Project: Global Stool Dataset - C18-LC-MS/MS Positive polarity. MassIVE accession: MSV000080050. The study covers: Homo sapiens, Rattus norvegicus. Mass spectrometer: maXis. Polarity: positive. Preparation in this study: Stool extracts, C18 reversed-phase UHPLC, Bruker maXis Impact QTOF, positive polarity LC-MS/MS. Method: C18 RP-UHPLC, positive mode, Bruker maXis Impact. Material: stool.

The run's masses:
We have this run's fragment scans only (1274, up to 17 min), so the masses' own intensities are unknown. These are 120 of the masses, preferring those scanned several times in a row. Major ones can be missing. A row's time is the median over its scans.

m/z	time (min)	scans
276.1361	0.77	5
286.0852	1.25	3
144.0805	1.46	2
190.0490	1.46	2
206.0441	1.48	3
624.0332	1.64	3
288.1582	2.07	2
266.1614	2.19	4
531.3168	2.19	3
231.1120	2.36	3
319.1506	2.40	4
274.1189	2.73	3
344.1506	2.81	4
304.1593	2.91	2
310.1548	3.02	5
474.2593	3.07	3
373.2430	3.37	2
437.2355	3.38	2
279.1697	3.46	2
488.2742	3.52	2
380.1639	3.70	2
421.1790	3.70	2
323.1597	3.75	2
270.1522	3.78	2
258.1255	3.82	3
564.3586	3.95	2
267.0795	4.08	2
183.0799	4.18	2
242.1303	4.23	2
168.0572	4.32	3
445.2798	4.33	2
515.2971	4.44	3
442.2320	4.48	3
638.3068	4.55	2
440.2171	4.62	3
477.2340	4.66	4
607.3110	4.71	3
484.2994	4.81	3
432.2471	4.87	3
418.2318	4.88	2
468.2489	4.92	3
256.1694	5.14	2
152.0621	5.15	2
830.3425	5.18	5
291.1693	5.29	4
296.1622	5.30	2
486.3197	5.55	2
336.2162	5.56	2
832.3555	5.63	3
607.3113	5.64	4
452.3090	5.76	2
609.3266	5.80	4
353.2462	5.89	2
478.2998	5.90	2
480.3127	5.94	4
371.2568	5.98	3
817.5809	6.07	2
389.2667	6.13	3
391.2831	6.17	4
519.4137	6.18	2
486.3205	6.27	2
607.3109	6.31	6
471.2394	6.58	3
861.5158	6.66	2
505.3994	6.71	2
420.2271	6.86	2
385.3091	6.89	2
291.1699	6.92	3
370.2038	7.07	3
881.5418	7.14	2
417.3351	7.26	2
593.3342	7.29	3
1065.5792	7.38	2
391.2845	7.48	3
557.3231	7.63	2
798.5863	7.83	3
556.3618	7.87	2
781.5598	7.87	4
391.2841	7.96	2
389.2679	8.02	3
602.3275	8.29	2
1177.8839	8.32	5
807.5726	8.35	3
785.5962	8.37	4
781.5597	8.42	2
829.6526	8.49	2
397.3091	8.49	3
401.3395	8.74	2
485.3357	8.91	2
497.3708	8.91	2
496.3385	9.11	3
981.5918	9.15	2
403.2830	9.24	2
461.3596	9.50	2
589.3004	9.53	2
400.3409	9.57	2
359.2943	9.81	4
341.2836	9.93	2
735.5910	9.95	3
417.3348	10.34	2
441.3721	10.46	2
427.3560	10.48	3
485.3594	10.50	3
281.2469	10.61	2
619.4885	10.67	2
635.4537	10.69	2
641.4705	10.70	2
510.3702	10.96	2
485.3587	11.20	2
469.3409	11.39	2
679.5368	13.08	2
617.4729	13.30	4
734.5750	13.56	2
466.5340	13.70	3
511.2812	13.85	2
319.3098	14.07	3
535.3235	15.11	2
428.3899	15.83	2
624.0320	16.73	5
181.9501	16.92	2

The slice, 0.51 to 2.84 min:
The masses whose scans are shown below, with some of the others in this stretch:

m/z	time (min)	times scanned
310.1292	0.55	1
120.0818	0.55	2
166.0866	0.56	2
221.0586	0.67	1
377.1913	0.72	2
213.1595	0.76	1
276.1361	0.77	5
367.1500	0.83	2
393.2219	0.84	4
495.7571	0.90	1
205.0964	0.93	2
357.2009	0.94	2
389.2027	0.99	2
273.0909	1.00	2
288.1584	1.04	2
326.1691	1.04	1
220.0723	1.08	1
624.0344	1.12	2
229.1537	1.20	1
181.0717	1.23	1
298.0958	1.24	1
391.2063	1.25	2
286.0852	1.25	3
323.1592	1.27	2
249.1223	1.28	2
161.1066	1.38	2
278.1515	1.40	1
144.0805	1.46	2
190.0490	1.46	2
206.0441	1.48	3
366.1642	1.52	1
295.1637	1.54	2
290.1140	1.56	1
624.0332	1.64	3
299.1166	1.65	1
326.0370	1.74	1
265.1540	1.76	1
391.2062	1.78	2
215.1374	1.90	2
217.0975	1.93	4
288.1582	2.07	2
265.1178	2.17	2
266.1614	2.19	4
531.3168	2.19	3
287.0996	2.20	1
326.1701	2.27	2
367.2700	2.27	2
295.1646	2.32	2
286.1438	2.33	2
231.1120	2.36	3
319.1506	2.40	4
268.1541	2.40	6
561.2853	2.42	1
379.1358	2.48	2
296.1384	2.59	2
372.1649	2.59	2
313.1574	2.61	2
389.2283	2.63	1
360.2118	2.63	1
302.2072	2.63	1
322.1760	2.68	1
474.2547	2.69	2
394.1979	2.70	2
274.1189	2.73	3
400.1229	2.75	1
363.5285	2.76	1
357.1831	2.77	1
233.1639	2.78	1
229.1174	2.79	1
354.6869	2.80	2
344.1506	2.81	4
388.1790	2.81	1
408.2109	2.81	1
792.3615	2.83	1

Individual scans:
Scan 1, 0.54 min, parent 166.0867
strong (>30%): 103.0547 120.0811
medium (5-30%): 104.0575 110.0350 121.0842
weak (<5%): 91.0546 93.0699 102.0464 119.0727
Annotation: [M+H]+, C9H11NO2, NC(Cc1ccccc1)C(=O)O, Phenylalanine [level 2].
Peak formulas, by exact mass: 120.0811 C8H10N+ phenylalanine immonium | 103.0547 C8H7+ (loss of CH5NO2) | 93.0699 C7H9+ from *Cc1ccccc1 | 91.0546 C7H7+ benzyl/tropylium

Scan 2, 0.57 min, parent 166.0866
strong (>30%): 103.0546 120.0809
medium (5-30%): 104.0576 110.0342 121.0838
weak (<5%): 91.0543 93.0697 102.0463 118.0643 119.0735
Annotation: Phenylalanine, NC(Cc1ccccc1)C(=O)O; C9H11NO2, [M+H]+. No standard was run.
Peak formulas, by exact mass: 120.0809 C8H10N+ phenylalanine immonium | 103.0546 C8H7+ (loss of CH5NO2) | 91.0543 C7H7+ benzyl/tropylium
Candidates for C9H11NO2 [M+H]+, with the chance of each: Phenylalanine, NC(Cc1ccccc1)C(=O)O, p=92% | none of these, p=8%

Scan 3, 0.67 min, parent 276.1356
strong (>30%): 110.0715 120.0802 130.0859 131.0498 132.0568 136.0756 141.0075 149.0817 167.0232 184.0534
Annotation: Fragments with one fitting formula: 136.0756 C8H10NO+, 120.0802 C8H10N+. Possible markers: 136.0756 (tyrosine immonium), 120.0802 (phenylalanine immonium).

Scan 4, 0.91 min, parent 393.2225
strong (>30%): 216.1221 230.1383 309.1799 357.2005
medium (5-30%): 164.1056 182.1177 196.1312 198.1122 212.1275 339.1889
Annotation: C17H33N2O8+; most likely C17H32N2O8 as [M+H]+. No structure assigned. Likely class: Carboxylic acids and derivatives.
Peak formulas, by exact mass: 357.2005 C17H29N2O6+ (loss of 2 H2O) | 339.1889 C17H27N2O5+ (loss of 3 H2O) | 309.1799 C16H25N2O4+ | 230.1383 C11H20NO4+ | 216.1221 C10H18NO4+ | 212.1275 C11H18NO3+ | 198.1122 C10H16NO3+ | 196.1312 C11H18NO2+ | 182.1177 C10H16NO2+ | 164.1056 C10H14NO+

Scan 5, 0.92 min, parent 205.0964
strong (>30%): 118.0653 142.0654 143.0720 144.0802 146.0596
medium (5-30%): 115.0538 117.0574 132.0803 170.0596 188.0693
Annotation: C11H12N2O2, seen as [M+H]+. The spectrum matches Tryptophan, NC(Cc1c[nH]c2ccccc12)C(=O)O (MSI level 2). A positional isomer or stereoisomer could give the same spectrum.
Peak formulas, by exact mass: 188.0693 C11H10NO2+ (loss of NH3) | 170.0596 C11H8NO+ (loss of H2O + NH3) | 146.0596 C9H8NO+ (loss of C2H5NO) | 144.0802 C10H10N+ (loss of CH3NO2) | 143.0720 C10H9N+• | 142.0654 C10H8N+ (loss of CH5NO2) | 132.0803 C9H10N+ from *Cc1c[nH]c2ccccc12 | 118.0653 C8H8N+ from *c1c[nH]c2ccccc12 | 117.0574 C8H7N+• | 115.0538 C9H7+ (loss of C2H6N2O2)

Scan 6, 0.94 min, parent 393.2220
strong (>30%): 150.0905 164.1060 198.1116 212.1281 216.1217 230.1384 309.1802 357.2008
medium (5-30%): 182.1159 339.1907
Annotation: C17H33N2O8+; most likely C17H32N2O8 as [M+H]+. No structure assigned.
Peak formulas, by exact mass: 357.2008 C17H29N2O6+ (loss of 2 H2O) | 339.1907 C17H27N2O5+ (loss of 3 H2O) | 309.1802 C16H25N2O4+ | 230.1384 C11H20NO4+ | 216.1217 C10H18NO4+ | 212.1281 C11H18NO3+ | 198.1116 C10H16NO3+ | 182.1159 C10H16NO2+ | 164.1060 C10H14NO+ | 150.0905 C9H12NO+

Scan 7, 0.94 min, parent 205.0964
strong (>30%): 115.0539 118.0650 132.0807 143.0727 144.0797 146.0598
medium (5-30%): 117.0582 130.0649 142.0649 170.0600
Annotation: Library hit: Tryptophan; C11H12N2O2; [M+H]+; NC(Cc1c[nH]c2ccccc12)C(=O)O.
Peak formulas, by exact mass: 170.0600 C11H8NO+ (loss of H2O + NH3) | 146.0598 C9H8NO+ (loss of C2H5NO) | 144.0797 C10H10N+ (loss of CH3NO2) | 143.0727 C10H9N+• | 142.0649 C10H8N+ (loss of CH5NO2) | 132.0807 C9H10N+ from *Cc1c[nH]c2ccccc12 | 130.0649 C9H8N+ indolylmethyl (quinolinium) | 118.0650 C8H8N+ from *c1c[nH]c2ccccc12 | 115.0539 C9H7+ (loss of C2H6N2O2)

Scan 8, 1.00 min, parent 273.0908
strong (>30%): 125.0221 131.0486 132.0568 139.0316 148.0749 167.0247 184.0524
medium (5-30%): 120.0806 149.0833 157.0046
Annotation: Fragments with one fitting formula: 120.0806 C8H10N+. Possible markers: 120.0806 (phenylalanine immonium).

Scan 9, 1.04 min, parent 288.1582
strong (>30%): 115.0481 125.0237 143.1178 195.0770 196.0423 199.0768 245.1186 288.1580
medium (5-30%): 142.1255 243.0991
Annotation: C17H22NO3+; most likely C17H21NO3 as [M+H]+. No structure assigned. Much of the strong signal is not assigned to this ion.

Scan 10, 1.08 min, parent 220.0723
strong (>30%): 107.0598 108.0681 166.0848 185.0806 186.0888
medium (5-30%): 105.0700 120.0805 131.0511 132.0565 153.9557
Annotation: Fragments with one fitting formula: 120.0805 C8H10N+, 107.0598 C6H7N2+, 105.0700 C8H9+. Possible markers: 120.0805 (phenylalanine immonium).

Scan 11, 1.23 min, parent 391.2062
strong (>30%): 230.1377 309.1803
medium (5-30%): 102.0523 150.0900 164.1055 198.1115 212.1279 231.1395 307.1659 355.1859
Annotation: C17H31N2O8+; most likely C17H30N2O8 as [M+H]+. No structure assigned. Likely class: Carboxylic acids and derivatives.
Peak formulas, by exact mass: 355.1859 C17H27N2O6+ (loss of 2 H2O) | 309.1803 C16H25N2O4+ | 307.1659 C16H23N2O4+ | 230.1377 C11H20NO4+ | 212.1279 C11H18NO3+ | 198.1115 C10H16NO3+ | 164.1055 C10H14NO+ | 150.0900 C9H12NO+
Candidates for C17H30N2O8 [M+H]+, with the chance of each: CC(C)CC(NCC(=O)C(O)C(O)C(O)CO)C(=O)N1CCCC1C(=O)O (in silico), p=12% | CCC(C)C(NCC(=O)C(O)C(O)C(O)CO)C(=O)N1CCCC1C(=O)O (in silico), p=4% | none of these, p=84%

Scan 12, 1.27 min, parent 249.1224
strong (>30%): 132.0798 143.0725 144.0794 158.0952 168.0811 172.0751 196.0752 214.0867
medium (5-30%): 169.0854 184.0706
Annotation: C13H17N2O3+; most likely C13H16N2O3 as [M+H]+. No structure assigned.
Peak formulas, by exact mass: 214.0867 C13H12NO2+ (loss of H2O + NH3) | 196.0752 C13H10NO+ (loss of 2 H2O + NH3) | 172.0751 C11H10NO+ (loss of C2H7NO2) | 168.0811 C12H10N+ | 158.0952 C11H12N+ (loss of C2H5NO3) | 144.0794 C10H10N+ | 143.0725 C10H9N+• | 132.0798 C9H10N+
Candidates for C13H16N2O3 [M+H]+, with the chance of each: 2-amino-3-[2-(2-hydroxyethyl)-1H-indol-3-yl]propanoic acid, NC(Cc1c(CCO)[nH]c2ccccc12)C(=O)O, p=26% | NC(CC12COCC1Nc1ccccc12)C(=O)O, p=6% | NC(CC12CCOC1Nc1ccccc12)C(=O)O, p=4% | NC(CC12OCCC1Nc1ccccc12)C(=O)O, p=4% | none of these, p=60%

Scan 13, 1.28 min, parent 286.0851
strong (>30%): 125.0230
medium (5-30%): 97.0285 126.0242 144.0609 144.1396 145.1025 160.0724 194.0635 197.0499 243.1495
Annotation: Ranked ion formulas (unconfirmed): C11H16N3O4S+ 0.25. Fragments with one fitting formula: 125.0230 C6H5O3+, 97.0285 C5H5O2+.

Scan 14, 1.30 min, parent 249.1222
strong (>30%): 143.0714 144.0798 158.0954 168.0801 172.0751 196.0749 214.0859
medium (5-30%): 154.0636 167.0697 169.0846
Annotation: C13H17N2O3+; most likely C13H16N2O3 as [M+H]+. No structure assigned.
Peak formulas, by exact mass: 214.0859 C13H12NO2+ (loss of H2O + NH3) | 196.0749 C13H10NO+ (loss of 2 H2O + NH3) | 172.0751 C11H10NO+ (loss of C2H7NO2) | 168.0801 C12H10N+ | 167.0697 C9H11O3+ (loss of C4H6N2) | 158.0954 C11H12N+ (loss of C2H5NO3) | 154.0636 C11H8N+ | 144.0798 C10H10N+ | 143.0714 C10H9N+•
Candidates for C13H16N2O3 [M+H]+, with the chance of each: 2-amino-3-[2-(2-hydroxyethyl)-1H-indol-3-yl]propanoic acid, NC(Cc1c(CCO)[nH]c2ccccc12)C(=O)O, p=26% | NC(CC12COCC1Nc1ccccc12)C(=O)O, p=6% | NC(CC12CCOC1Nc1ccccc12)C(=O)O, p=4% | NC(CC12OCCC1Nc1ccccc12)C(=O)O, p=4% | none of these, p=60%

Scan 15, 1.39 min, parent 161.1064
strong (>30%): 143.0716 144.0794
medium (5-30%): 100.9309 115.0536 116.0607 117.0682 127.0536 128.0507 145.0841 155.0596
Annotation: [M+H]+ of C10H12N2, probably Tryptamine, NCCc1c[nH]c2ccccc12. Likely class: Indoles and derivatives.
Peak formulas, by exact mass: 144.0794 C10H10N+ (loss of NH3) | 143.0716 C10H9N+• | 116.0607 C9H8+• | 115.0536 C9H7+ (loss of CH6N2)
Candidates for C10H12N2 [M+H]+, with the chance of each: Tryptamine, NCCc1c[nH]c2ccccc12, p=80% | none of these, p=20%

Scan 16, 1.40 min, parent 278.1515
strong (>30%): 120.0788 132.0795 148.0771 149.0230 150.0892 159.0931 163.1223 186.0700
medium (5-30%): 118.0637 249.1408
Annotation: Fragments with one fitting formula: 132.0795 C9H10N+.

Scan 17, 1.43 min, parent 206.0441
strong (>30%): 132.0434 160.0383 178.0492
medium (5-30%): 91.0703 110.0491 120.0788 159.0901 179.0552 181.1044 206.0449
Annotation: Ion formula C10H8NO4+; adduct and structure open.
Peak formulas, by exact mass: 206.0449 precursor | 178.0492 C9H8NO3+ (loss of CO) | 160.0383 C9H6NO2+ (loss of CH2O2) | 132.0434 C8H6NO+ (loss of C2H2O3)
Candidates for C10H7NO4 [M+H]+, with the chance of each: xanthurenic acid, O=C(O)c1cc(O)c2cccc(O)c2n1, p=20% | 6-hydroxykynurenic acid, O=C(O)c1cc(=O)c2cc(O)ccc2[nH]1, p=8% | none of these, p=72%

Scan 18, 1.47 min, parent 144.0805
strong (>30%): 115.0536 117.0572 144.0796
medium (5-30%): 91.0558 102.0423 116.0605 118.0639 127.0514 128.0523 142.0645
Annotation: Appears at about the same time as scan 15, and together they fit one molecule, C10H12N2, as [M+H]+ there and [M+H-NH3]+ here. So this ion is probably C10H10N+.
Peak formulas, by exact mass: 144.0796 precursor | 118.0639 C8H8N+ (loss of C2H2) | 117.0572 C8H7N+• | 116.0605 C9H8+• | 115.0536 C9H7+ (loss of CH3N)

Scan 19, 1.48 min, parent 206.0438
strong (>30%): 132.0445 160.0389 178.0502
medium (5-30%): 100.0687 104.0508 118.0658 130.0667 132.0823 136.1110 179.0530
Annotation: Tentatively xanthurenic acid, O=C(O)c1cc(O)c2cccc(O)c2n1 (C10H7NO4, [M+H]+).
Peak formulas, by exact mass: 178.0502 C9H8NO3+ (loss of CO) | 160.0389 C9H6NO2+ (loss of CH2O2) | 132.0445 C8H6NO+ (loss of C2H2O3)
Candidates for C10H7NO4 [M+H]+, with the chance of each: xanthurenic acid, O=C(O)c1cc(O)c2cccc(O)c2n1, p=58% | 6-hydroxykynurenic acid, O=C(O)c1cc(=O)c2cc(O)ccc2[nH]1, p=4% | none of these, p=38%

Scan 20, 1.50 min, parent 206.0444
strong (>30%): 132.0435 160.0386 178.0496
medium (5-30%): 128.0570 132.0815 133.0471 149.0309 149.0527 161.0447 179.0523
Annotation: C10H8NO4+; most likely C10H7NO4 as [M+H]+. No structure assigned.
Peak formulas, by exact mass: 178.0496 C9H8NO3+ (loss of CO) | 160.0386 C9H6NO2+ (loss of CH2O2) | 132.0435 C8H6NO+ (loss of C2H2O3)
Candidates for C10H7NO4 [M+H]+, with the chance of each: xanthurenic acid, O=C(O)c1cc(O)c2cccc(O)c2n1, p=38% | 6-hydroxykynurenic acid, O=C(O)c1cc(=O)c2cc(O)ccc2[nH]1, p=7% | none of these, p=55%

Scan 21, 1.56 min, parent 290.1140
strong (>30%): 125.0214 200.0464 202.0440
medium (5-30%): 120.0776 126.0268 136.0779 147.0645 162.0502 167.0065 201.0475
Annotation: No annotation.

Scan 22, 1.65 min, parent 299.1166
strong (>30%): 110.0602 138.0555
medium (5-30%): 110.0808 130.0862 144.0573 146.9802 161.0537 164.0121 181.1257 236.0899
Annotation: Fragments with one fitting formula: 130.0862 C6H12NO2+, 110.0602 C6H8NO+.

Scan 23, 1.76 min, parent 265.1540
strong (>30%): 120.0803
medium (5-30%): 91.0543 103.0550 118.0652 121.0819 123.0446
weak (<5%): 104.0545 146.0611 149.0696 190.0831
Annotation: C14H21N2O3+; most likely C14H20N2O3 as [M+H]+. No structure assigned.
Peak formulas, by exact mass: 149.0696 C8H9N2O+ | 120.0803 C8H10N+ | 118.0652 C8H8N+ | 91.0543 C7H7+

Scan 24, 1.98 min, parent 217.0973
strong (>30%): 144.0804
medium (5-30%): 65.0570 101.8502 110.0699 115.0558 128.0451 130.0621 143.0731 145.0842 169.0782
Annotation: C12H13N2O2+; most likely C12H12N2O2 as [M+H]+. No structure assigned.
Peak formulas, by exact mass: 144.0804 C10H10N+ (loss of C2H3NO2) | 143.0731 C10H9N+•

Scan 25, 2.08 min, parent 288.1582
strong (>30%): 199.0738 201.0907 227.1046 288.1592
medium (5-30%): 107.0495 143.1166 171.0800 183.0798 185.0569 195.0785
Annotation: C17H22NO3+; most likely C17H21NO3 as [M+H]+. No structure assigned.
Peak formulas, by exact mass: 288.1592 precursor | 227.1046 C15H15O2+ (loss of C2H7NO) | 201.0907 C13H13O2+ (loss of C4H9NO) | 199.0738 C13H11O2+ (loss of C4H11NO) | 195.0785 C14H11O+ | 183.0798 C13H11O+ | 171.0800 C12H11O+ | 107.0495 C7H7O+
Candidates for C17H21NO3 [M+H]+, with the chance of each: Dihydromorphine, CN1CCC23c4c5ccc(O)c4OC2C(O)CCC3C1C5, p=35% | Nordihydrocodeine, COc1ccc2c3c1OC1C(O)CCC4C(C2)NCCC341, p=29% | COc1ccc2c3c1OC1CC(O)C=C(CCN(C)C2)C31, p=6% | none of these, p=30%

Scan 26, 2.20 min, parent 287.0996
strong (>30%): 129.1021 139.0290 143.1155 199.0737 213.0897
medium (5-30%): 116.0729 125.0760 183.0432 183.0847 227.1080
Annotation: Ion formula probably C13H16N2NaO4+. Another ion of the same compound would help confirm this.

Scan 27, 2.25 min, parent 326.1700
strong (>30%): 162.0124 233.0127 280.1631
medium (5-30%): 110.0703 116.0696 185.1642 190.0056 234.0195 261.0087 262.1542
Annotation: Neutral losses: CH2O2 to 280.1631, CH2O2 + H2O to 262.1542. Fragments with one fitting formula: 116.0696 C5H10NO2+, 110.0703 C5H8N3+. Possible markers: 110.0703 (histidine immonium).

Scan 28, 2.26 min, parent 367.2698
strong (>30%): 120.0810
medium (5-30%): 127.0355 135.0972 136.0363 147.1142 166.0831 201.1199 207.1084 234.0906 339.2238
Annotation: Fragments with one fitting formula: 120.0810 C8H10N+. Possible markers: 120.0810 (phenylalanine immonium).

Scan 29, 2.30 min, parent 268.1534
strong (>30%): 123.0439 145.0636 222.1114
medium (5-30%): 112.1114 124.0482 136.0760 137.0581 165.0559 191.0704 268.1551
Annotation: C14H22NO4+; most likely C14H21NO4 as [M+H]+. No structure assigned.
Peak formulas, by exact mass: 268.1551 precursor | 222.1114 C12H16NO3+ (loss of C2H6O) | 191.0704 C11H11O3+ | 145.0636 C10H9O+ | 137.0581 C8H9O2+ | 136.0760 C8H10NO+ | 123.0439 C7H7O2+ | 112.1114 C7H14N+

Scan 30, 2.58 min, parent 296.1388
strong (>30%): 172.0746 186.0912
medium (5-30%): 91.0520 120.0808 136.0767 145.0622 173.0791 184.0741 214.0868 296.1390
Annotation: C17H18N3O2+; most likely C17H17N3O2 as [M+H]+. No structure assigned.
Peak formulas, by exact mass: 296.1390 precursor | 214.0868 C13H12NO2+ (loss of C4H6N2) | 186.0912 C12H12NO+ | 172.0746 C11H10NO+ | 120.0808 C8H10N+
Candidates for C17H17N3O2 [M+H]+, with the chance of each: Cc1nccn1CC1CCc2[nH]c3cc(O)ccc3c2C1=O, p=15% | Cc1nccn1CC1CCc2[nH]c3c(O)cccc3c2C1=O (in silico), p=11% | Cc1nccn1CC1CCc2[nH]c3ccc(O)cc3c2C1=O, p=7% | none of these, p=67%

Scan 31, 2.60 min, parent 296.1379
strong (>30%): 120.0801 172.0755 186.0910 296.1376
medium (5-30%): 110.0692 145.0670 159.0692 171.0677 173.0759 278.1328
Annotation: C17H18N3O2+; most likely C17H17N3O2 as [M+H]+. No structure assigned.
Peak formulas, by exact mass: 296.1376 precursor | 186.0910 C12H12NO+ | 172.0755 C11H10NO+ | 171.0677 C11H9NO+• | 120.0801 C8H10N+
Candidates for C17H17N3O2 [M+H]+, with the chance of each: Cc1nccn1CC1CCc2[nH]c3c(O)cccc3c2C1=O (in silico), p=12% | Cc1nccn1CC1CCc2[nH]c3cc(O)ccc3c2C1=O, p=10% | Cc1nccn1CC1CCc2[nH]c3ccc(O)cc3c2C1=O, p=4% | none of these, p=74%

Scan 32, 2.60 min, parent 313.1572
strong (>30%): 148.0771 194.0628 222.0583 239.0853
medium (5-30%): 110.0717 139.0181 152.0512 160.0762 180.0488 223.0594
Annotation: No annotation.

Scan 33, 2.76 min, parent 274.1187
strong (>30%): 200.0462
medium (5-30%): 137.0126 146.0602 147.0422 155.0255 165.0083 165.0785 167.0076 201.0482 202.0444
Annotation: Ranked ion formulas (unconfirmed): C12H21NO4P+ 0.17.

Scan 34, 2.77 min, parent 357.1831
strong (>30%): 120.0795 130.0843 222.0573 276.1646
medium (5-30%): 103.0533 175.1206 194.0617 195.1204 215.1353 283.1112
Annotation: Fragments with one fitting formula: 120.0795 C8H10N+, 103.0533 C8H7+. Possible markers: 120.0795 (phenylalanine immonium).

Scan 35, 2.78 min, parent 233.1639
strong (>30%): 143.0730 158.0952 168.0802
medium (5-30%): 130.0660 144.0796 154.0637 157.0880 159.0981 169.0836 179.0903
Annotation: C14H21N2O+; most likely C14H20N2O as [M+H]+. No structure assigned.

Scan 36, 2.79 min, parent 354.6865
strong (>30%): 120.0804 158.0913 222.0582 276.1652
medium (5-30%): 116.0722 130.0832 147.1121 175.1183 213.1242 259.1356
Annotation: Fragments with one fitting formula: 147.1121 C6H15N2O2+, 120.0804 C8H10N+. Possible markers: 120.0804 (phenylalanine immonium).

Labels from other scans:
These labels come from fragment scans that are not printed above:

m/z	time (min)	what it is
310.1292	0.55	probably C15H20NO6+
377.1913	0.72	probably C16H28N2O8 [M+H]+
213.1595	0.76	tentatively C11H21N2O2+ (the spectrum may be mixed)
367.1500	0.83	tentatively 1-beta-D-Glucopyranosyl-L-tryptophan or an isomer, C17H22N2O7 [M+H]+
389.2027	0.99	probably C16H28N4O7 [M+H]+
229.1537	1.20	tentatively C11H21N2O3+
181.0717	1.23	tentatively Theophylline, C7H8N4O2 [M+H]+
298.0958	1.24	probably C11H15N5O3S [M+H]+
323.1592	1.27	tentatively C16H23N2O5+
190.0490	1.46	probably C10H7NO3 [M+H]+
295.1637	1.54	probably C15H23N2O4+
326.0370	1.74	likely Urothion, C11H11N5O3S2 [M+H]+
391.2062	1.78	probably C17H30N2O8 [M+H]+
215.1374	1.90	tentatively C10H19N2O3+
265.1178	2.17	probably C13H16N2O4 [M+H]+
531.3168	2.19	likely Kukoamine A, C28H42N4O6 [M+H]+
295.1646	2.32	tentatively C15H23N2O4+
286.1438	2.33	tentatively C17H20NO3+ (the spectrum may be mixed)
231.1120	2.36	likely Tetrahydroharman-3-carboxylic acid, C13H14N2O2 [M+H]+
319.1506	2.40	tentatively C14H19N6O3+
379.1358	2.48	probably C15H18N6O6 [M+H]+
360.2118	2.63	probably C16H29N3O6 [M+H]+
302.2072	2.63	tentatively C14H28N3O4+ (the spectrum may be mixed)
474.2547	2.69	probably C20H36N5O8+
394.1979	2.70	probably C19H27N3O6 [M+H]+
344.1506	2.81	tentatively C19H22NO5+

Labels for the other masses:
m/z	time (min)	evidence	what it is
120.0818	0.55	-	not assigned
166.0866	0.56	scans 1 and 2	putatively Phenylalanine, C9H11NO2 [M+H]+
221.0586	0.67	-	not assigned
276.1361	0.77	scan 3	not assigned
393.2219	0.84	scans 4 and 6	probably C17H32N2O8 [M+H]+
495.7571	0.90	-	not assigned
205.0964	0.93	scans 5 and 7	putatively Tryptophan, C11H12N2O2 [M+H]+
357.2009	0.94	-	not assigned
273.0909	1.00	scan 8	not assigned
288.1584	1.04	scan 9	probably C17H21NO3 [M+H]+ (the spectrum may be mixed)
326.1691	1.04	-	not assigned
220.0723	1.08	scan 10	not assigned
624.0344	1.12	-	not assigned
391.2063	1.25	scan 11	probably C17H30N2O8 [M+H]+
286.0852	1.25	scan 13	not assigned
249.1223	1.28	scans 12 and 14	probably C13H16N2O3 [M+H]+
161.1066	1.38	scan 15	likely Tryptamine, C10H12N2 [M+H]+
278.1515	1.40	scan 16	not assigned
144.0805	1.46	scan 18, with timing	probably [M+H-NH3]+ of the molecule that gives 161.1066 (likely Tryptamine)
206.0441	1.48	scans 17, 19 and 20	tentatively xanthurenic acid, C10H7NO4 [M+H]+
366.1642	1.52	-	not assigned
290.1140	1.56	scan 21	not assigned
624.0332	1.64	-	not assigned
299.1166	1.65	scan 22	not assigned
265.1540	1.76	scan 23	probably C14H20N2O3 [M+H]+
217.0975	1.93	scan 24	probably C12H12N2O2 [M+H]+
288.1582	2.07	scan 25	probably C17H21NO3 [M+H]+
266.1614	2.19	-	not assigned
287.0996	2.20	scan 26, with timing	probably [M+Na]+ of the molecule that gives 265.1178 (C13H16N2O4)
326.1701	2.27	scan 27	not assigned
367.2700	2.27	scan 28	not assigned
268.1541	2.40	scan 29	probably C14H21NO4 [M+H]+
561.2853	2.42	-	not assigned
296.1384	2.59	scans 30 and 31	probably C17H17N3O2 [M+H]+
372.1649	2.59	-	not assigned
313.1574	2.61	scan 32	not assigned
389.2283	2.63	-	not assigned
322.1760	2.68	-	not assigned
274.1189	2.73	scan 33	not assigned
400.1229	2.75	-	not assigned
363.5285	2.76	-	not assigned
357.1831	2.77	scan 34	not assigned
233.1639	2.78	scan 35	probably C14H20N2O [M+H]+
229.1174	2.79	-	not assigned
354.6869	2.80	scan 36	not assigned
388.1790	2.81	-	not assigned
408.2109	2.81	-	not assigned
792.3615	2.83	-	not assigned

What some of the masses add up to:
- At 1.38 min, 2 masses probably come from one molecule, likely Tryptamine (C10H12N2): 161.1066 [M+H]+ and 144.0805 [M+H-NH3]+.
- At 2.17 min, 2 masses probably come from one molecule, C13H16N2O4: 265.1178 [M+H]+ and 287.0996 [M+Na]+.